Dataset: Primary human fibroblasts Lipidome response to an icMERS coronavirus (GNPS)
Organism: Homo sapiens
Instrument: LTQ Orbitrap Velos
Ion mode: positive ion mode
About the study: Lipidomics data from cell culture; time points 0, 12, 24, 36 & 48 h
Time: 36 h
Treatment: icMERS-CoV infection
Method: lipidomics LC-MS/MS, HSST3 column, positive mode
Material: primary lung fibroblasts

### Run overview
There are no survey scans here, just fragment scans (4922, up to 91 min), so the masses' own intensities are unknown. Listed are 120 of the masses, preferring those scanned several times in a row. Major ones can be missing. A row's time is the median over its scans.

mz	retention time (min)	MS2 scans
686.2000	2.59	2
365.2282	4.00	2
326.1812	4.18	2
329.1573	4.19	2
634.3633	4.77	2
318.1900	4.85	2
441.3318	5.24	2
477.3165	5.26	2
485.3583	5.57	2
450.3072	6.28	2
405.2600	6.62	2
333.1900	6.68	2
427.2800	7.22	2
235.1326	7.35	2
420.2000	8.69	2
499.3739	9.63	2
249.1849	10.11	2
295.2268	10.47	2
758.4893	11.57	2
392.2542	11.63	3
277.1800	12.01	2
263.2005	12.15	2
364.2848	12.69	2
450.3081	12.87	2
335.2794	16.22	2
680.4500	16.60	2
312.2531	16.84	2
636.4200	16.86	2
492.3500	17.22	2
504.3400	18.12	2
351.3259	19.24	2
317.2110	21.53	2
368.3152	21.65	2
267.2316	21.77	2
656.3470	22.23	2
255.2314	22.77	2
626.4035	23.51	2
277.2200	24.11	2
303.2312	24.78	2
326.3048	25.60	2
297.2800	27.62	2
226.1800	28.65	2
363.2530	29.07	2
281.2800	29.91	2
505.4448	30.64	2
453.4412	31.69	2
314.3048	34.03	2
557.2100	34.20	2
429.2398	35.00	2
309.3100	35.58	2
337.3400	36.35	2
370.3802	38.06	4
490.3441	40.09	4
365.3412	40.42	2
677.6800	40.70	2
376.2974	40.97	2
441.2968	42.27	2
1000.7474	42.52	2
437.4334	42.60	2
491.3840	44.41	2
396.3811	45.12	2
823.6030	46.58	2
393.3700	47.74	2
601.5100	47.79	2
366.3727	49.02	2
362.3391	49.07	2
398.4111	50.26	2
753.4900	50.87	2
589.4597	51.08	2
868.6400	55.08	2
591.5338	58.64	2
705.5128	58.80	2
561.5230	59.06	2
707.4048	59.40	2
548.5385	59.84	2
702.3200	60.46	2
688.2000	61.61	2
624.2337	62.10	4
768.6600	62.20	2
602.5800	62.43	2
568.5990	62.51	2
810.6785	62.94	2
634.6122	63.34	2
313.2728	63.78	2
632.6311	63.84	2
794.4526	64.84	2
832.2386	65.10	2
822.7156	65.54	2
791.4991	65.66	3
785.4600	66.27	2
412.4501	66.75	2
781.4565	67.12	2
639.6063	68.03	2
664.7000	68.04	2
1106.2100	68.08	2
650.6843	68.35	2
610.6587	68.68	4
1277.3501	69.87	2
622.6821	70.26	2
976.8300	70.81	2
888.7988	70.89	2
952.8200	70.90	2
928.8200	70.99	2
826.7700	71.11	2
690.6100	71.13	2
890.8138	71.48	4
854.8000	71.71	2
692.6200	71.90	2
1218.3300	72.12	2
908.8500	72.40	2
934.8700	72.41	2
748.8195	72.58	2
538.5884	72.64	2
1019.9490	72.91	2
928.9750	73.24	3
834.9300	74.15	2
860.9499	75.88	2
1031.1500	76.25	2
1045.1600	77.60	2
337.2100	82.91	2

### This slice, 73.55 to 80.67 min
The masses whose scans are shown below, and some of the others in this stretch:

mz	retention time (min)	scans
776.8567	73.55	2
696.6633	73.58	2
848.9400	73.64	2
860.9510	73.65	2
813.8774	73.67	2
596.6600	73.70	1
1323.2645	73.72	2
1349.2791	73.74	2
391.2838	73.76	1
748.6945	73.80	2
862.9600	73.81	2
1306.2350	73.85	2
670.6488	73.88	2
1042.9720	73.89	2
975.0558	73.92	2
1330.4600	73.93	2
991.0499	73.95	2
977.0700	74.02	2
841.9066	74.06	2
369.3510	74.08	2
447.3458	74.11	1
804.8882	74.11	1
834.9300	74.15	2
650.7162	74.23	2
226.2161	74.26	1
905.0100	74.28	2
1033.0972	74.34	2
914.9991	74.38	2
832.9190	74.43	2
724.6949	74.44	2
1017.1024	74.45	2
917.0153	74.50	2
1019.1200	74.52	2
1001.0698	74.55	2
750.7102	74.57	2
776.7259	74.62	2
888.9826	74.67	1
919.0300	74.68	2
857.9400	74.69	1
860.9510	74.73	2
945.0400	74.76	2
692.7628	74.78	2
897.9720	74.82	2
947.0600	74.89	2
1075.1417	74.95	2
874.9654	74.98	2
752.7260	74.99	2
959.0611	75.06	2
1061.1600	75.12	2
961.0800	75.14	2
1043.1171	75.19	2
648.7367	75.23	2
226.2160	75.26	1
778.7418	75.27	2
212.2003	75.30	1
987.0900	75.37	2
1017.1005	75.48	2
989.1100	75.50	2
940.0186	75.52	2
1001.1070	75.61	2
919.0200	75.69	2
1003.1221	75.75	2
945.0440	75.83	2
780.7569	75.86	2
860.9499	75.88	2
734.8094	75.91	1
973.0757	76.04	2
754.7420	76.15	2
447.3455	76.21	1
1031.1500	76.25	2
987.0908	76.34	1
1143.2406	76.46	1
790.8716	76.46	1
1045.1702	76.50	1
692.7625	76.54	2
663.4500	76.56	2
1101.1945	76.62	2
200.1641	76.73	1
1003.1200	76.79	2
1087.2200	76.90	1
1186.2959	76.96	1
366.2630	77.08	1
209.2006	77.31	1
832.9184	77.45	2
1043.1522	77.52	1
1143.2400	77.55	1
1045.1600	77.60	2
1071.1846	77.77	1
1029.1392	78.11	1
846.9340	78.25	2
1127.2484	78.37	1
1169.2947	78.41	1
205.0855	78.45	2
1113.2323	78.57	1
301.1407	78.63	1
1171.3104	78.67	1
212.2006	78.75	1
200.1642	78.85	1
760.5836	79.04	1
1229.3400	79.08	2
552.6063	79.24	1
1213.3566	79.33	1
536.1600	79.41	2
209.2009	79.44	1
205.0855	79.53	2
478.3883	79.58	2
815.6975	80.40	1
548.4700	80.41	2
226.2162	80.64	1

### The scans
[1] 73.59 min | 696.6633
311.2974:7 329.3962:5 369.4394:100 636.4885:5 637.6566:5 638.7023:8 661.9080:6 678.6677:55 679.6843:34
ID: Best ion formula, uncertain: C47H86NO2+. This scan alone may not settle the call.

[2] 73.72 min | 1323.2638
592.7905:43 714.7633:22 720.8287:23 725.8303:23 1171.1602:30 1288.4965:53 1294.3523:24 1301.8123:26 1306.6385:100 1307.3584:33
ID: Best ion formula, uncertain: C90H164NO4+. Another ion of the same compound would help confirm this. Much of the strong signal is not assigned to this ion.

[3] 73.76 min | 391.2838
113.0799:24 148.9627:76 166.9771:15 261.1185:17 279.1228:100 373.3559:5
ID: Best ion formula, uncertain: C24H39O4+. This scan alone may not settle the call. Much of the strong signal is not assigned to this ion.

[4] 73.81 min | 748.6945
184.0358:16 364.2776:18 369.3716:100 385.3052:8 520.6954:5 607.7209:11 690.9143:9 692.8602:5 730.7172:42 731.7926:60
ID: Probably CE 24:3, C51H86O2, as [M+NH4]+.

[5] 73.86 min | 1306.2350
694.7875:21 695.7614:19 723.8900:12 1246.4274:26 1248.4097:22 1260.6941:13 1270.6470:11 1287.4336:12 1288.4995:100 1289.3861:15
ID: Best ion formula, uncertain: C90H161O4+. Another ion of the same compound would help confirm this.

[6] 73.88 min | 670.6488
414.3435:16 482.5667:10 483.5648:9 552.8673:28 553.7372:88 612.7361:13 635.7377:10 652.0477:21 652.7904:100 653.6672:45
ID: Best ion formula, uncertain: C45H84NO2+. This scan alone may not settle the call.

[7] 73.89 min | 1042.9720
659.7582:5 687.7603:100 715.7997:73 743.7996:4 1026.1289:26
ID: Best ion formula, uncertain: C67H128NO6+. Estimated probability 0.60.
Peak formulas, by exact mass:
- 715.7997 = C51H103+
- 743.7996 = C52H103O+

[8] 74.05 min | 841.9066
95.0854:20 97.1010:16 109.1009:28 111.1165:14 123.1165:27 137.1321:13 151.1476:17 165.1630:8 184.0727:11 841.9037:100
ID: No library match. No formula scored well. Low-mass fragments fit 151.1476 C11H19+, 137.1321 C10H17+, 123.1165 C9H15+, 111.1165 C8H15+, 109.1009 C8H13+, 97.1010 C7H13+, 95.0854 C7H11+.

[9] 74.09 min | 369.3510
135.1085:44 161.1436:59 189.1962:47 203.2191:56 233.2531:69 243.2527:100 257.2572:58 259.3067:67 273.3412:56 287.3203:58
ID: Ion formula C27H45+; adduct and structure open. This scan alone may not settle the call. Much of the strong signal is not assigned to this ion.

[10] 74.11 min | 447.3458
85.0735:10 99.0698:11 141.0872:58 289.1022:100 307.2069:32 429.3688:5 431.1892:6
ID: Best ion formula, uncertain: C28H47O4+. Much of the strong signal is not assigned to this ion.

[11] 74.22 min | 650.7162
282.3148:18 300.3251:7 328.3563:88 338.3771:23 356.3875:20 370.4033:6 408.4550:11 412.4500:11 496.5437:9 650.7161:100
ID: Best ion formula, uncertain: C44H92NO+. Estimated probability 0.68.
Peak formulas, by exact mass:
- 282.3148 = C19H40N+
- 300.3251 = C19H42NO+
- 328.3563 = C21H46NO+
- 338.3771 = C23H48N+
- 356.3875 = C23H50NO+
- 370.4033 = C24H52NO+
- 408.4550 = C28H58N+
- 412.4500 = C27H58NO+
- 496.5437 = C33H70NO+
- 650.7161 = C44H92NO+ (precursor)

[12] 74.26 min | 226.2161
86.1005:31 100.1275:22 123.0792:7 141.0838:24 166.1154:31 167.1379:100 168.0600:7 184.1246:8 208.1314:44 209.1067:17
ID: Best ion formula, uncertain: C14H28NO+. This scan alone may not settle the call. Much of the strong signal is not assigned to this ion.

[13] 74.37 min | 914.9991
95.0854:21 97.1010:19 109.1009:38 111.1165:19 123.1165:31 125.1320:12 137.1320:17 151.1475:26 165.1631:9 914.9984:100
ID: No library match. No formula scored well. Low-mass fragments fit 151.1475 C11H19+, 137.1320 C10H17+, 125.1320 C9H17+, 123.1165 C9H15+, 111.1165 C8H15+, 109.1009 C8H13+, 97.1010 C7H13+, 95.0854 C7H11+.

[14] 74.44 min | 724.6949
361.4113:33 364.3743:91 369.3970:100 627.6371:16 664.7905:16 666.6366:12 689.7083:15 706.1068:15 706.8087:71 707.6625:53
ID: Best ion formula, uncertain: C49H90NO2+.

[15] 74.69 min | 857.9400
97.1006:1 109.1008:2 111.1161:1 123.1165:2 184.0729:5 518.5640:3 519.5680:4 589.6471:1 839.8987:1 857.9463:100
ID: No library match. No formula scored well. Low-mass fragments fit 123.1165 C9H15+, 111.1161 C8H15+, 109.1008 C8H13+, 97.1006 C7H13+.

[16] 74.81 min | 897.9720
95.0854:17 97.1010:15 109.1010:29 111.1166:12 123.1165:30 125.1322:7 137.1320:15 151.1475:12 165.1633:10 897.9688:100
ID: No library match. No formula scored well. Low-mass fragments fit 165.1633 C12H21+, 151.1475 C11H19+, 137.1320 C10H17+, 125.1322 C9H17+, 123.1165 C9H15+, 111.1166 C8H15+, 109.1010 C8H13+, 97.1010 C7H13+, 95.0854 C7H11+.

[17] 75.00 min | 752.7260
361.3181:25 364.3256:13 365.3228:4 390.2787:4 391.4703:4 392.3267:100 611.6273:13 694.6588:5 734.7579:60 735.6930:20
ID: Best ion formula, uncertain: C51H94NO2+.

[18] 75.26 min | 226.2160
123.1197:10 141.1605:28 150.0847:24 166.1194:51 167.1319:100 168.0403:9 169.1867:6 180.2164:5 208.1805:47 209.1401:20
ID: Best ion formula, uncertain: C14H28NO+.

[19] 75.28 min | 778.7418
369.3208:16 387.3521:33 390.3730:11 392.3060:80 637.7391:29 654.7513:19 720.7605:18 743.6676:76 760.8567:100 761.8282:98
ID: Best ion formula, uncertain: C53H96NO2+.

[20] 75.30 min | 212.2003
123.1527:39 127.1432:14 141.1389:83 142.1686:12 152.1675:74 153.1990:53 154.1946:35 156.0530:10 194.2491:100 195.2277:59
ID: Best ion formula, uncertain: C13H26NO+. This scan alone may not settle the call. Much of the strong signal is not assigned to this ion.

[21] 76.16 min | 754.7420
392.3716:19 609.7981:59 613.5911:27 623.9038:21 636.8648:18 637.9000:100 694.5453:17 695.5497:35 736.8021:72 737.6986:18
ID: Best ion formula, uncertain: C51H96NO2+.

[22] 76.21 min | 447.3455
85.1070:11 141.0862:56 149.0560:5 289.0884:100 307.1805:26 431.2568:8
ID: Best ion formula, uncertain: C28H47O4+. This scan alone may not settle the call. Much of the strong signal is not assigned to this ion.

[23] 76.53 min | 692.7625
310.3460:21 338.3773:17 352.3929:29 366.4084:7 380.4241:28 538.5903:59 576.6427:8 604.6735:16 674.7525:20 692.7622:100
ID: Likely inorganic or metal-containing ion. This scan alone may not settle the call. Estimated probability 0.75.

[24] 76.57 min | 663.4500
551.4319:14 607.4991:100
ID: Ion formula C42H64O4P+; adduct and structure open. This scan alone may not settle the call. Much of the strong signal is not assigned to this ion.

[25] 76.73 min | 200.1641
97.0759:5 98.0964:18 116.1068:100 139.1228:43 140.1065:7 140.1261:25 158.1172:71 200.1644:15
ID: Ion C11H22NO2+, likely [M+H]+ of C11H21NO2; structure open. Estimated probability 0.74.
Peak formulas, by exact mass:
- 98.0964 = C6H12N+
- 116.1068 = C6H14NO+ (loss of C5H8O)
- 140.1065 = C8H14NO+ (loss of C3H8O)
- 158.1172 = C8H16NO2+ (loss of C3H6)
- 200.1644 = C11H22NO2+ (precursor)

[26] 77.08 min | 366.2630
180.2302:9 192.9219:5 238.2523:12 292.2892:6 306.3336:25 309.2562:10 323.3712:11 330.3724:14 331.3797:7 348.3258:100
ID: Best ion formula, uncertain: C21H36NO4+. This scan alone may not settle the call. Much of the strong signal is not assigned to this ion.

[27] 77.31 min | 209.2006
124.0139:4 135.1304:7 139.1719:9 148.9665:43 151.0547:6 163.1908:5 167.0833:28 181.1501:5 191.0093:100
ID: Ion formula C13H25N2+; adduct and structure open. This scan alone may not settle the call. Much of the strong signal is not assigned to this ion.

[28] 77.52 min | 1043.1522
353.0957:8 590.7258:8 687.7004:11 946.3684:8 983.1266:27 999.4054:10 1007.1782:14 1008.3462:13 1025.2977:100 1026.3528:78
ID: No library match. No formula scored well. Mass differences fit HCl to 1007.1782, C2H4O2 to 983.1266.

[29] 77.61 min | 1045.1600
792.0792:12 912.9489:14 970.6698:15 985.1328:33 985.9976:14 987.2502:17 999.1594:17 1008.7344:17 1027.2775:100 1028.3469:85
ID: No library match. No formula scored well. Mass differences fit CH2O2 to 999.1594, C2H4O2 to 985.1328.

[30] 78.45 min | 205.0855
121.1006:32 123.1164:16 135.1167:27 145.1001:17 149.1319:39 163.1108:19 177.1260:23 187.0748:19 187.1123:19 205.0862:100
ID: Best ion formula, uncertain: C12H13O3+. This spectrum alone may not be enough to confirm it.

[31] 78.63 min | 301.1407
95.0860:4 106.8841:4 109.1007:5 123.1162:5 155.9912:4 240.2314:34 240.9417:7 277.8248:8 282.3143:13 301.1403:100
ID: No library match. No formula scored well. Low-mass fragments fit 123.1162 C9H15+, 109.1007 C8H13+, 95.0860 C7H11+.

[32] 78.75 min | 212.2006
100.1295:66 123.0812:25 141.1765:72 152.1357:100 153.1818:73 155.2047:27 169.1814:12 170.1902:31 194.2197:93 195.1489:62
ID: Best ion formula, uncertain: C13H26NO+. Much of the strong signal is not assigned to this ion.

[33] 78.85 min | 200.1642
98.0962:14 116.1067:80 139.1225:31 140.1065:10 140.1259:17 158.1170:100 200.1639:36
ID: Ion C11H22NO2+, likely [M+H]+ of C11H21NO2; structure open. Estimated probability 0.74.
Peak formulas, by exact mass:
- 98.0962 = C6H12N+
- 116.1067 = C6H14NO+ (loss of C5H8O)
- 140.1065 = C8H14NO+ (loss of C3H8O)
- 158.1170 = C8H16NO2+ (loss of C3H6)
- 200.1639 = C11H22NO2+ (precursor)

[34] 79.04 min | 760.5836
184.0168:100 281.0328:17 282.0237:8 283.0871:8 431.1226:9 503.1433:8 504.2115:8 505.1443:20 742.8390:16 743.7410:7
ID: Probably PC 34:1, C42H82NO8P, as [M+H]+. Estimated probability 0.89.
Peak formulas, by exact mass:
- 184.0168 = C7H7NO3P+

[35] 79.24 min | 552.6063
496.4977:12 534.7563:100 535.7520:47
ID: Best ion formula, uncertain: C37H78NO+.

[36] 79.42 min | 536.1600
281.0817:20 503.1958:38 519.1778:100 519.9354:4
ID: Likely siloxane background ion. This scan alone may not settle the call. Estimated probability 0.93.

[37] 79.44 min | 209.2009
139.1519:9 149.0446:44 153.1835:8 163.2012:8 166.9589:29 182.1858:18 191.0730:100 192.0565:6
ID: Ion formula C13H25N2+; adduct and structure open. This scan alone may not settle the call. Much of the strong signal is not assigned to this ion.

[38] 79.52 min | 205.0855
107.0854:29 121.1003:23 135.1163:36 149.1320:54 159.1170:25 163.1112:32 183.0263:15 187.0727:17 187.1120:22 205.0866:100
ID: Best ion formula, uncertain: C12H13O3+. This spectrum alone may not be enough to confirm it.

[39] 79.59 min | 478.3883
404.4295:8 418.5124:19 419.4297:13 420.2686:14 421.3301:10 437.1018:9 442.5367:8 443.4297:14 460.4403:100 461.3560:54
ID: Best ion formula, uncertain: C29H52NO4+. This scan alone may not settle the call. Much of the strong signal is not assigned to this ion.

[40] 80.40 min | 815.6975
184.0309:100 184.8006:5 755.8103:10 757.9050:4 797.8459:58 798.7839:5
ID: Probably SM 42:1;O2, C47H95N2O6P, as [M+H]+. This scan alone may not settle the call. Estimated probability 0.72.

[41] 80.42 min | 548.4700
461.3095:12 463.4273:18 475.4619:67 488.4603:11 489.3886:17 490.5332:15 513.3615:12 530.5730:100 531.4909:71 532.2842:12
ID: Best ion formula, uncertain: C34H62NO4+. This scan alone may not settle the call.

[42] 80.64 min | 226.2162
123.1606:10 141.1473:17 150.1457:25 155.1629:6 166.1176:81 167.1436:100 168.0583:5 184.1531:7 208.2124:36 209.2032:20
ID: Best ion formula, uncertain: C14H28NO+. Much of the strong signal is not assigned to this ion.

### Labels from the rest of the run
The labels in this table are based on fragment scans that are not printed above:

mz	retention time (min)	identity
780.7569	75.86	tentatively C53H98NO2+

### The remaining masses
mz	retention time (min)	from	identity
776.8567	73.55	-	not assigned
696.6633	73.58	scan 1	tentatively C47H86NO2+
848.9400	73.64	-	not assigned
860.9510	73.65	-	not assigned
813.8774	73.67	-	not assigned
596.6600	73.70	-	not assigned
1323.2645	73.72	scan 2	tentatively C90H164NO4+ (the spectrum may be mixed)
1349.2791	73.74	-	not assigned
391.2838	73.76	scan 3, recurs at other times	tentatively C24H39O4+ (the spectrum may be mixed) (perhaps background, or a peak's tail)
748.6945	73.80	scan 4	likely CE 24:3, C51H86O2 [M+NH4]+
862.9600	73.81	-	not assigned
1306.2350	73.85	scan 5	tentatively C90H161O4+
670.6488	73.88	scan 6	tentatively C45H84NO2+
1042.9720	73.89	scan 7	tentatively C67H128NO6+
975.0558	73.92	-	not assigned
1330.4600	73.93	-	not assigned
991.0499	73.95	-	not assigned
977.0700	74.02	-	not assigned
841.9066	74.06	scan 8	not assigned
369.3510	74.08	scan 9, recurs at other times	probably C27H45+ (the spectrum may be mixed) (perhaps background, or a peak's tail)
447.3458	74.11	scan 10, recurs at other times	tentatively C28H47O4+ (the spectrum may be mixed) (perhaps background, or a peak's tail)
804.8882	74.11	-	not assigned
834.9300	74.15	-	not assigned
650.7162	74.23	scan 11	tentatively C44H92NO+
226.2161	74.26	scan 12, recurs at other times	tentatively C14H28NO+ (the spectrum may be mixed) (perhaps background, or a peak's tail)
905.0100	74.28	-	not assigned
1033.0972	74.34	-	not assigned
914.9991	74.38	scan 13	not assigned
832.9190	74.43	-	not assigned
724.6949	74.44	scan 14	tentatively C49H90NO2+
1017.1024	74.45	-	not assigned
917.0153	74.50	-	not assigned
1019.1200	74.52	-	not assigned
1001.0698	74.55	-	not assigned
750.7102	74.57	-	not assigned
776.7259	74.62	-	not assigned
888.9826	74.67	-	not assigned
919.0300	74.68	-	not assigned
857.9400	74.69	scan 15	not assigned
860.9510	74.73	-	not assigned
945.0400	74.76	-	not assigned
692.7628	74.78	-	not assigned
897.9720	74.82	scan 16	not assigned
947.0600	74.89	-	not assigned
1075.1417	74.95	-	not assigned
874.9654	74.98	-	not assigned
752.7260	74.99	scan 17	tentatively C51H94NO2+
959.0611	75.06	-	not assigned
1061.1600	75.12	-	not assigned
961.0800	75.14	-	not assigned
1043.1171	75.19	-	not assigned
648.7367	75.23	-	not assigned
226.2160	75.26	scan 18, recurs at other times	tentatively C14H28NO+ (perhaps background, or a peak's tail)
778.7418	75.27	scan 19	tentatively C53H96NO2+
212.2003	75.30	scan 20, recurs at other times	tentatively C13H26NO+ (the spectrum may be mixed) (perhaps background, or a peak's tail)
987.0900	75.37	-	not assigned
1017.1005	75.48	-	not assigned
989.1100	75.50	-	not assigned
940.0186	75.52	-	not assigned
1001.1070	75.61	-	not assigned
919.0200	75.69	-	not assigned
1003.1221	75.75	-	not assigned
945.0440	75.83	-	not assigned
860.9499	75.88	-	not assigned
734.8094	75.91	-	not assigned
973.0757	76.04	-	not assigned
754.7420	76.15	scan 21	tentatively C51H96NO2+
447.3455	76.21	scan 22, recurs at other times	tentatively C28H47O4+ (the spectrum may be mixed) (perhaps background, or a peak's tail)
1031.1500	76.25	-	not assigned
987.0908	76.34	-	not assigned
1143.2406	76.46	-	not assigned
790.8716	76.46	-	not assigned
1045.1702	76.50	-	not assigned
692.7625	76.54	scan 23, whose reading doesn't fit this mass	not assigned
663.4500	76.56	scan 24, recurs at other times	probably C42H64O4P+ (the spectrum may be mixed) (perhaps background, or a peak's tail)
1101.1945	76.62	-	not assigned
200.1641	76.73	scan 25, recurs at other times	probably C11H21NO2 [M+H]+ (perhaps background, or a peak's tail)
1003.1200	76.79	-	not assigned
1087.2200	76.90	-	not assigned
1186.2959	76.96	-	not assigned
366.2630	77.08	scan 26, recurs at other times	tentatively C21H36NO4+ (the spectrum may be mixed) (perhaps background, or a peak's tail)
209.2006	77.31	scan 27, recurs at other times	probably C13H25N2+ (the spectrum may be mixed) (perhaps background, or a peak's tail)
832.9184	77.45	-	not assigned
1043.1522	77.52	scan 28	not assigned
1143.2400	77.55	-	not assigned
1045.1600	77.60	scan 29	not assigned
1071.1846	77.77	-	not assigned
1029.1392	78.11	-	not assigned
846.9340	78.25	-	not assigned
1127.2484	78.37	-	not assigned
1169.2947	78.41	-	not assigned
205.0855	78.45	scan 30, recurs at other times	tentatively C12H13O3+ (perhaps background, or a peak's tail)
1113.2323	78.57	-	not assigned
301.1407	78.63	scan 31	not assigned
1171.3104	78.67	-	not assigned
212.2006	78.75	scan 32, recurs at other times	tentatively C13H26NO+ (the spectrum may be mixed) (perhaps background, or a peak's tail)
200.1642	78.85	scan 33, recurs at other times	probably C11H21NO2 [M+H]+ (perhaps background, or a peak's tail)
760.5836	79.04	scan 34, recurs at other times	likely PC 34:1, C42H82NO8P [M+H]+ (perhaps background, or a peak's tail)
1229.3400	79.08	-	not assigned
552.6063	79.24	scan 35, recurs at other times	tentatively C37H78NO+ (perhaps background, or a peak's tail)
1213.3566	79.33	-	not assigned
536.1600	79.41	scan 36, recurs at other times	probably a siloxane background ion (perhaps background, or a peak's tail)
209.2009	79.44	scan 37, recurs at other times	probably C13H25N2+ (the spectrum may be mixed) (perhaps background, or a peak's tail)
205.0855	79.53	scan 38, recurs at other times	tentatively C12H13O3+ (perhaps background, or a peak's tail)
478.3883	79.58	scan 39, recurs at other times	tentatively C29H52NO4+ (the spectrum may be mixed) (perhaps background, or a peak's tail)
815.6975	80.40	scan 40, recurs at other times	likely SM 42:1;O2, C47H95N2O6P [M+H]+ (perhaps background, or a peak's tail)
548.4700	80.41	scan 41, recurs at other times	tentatively C34H62NO4+ (perhaps background, or a peak's tail)
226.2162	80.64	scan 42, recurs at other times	tentatively C14H28NO+ (the spectrum may be mixed) (perhaps background, or a peak's tail)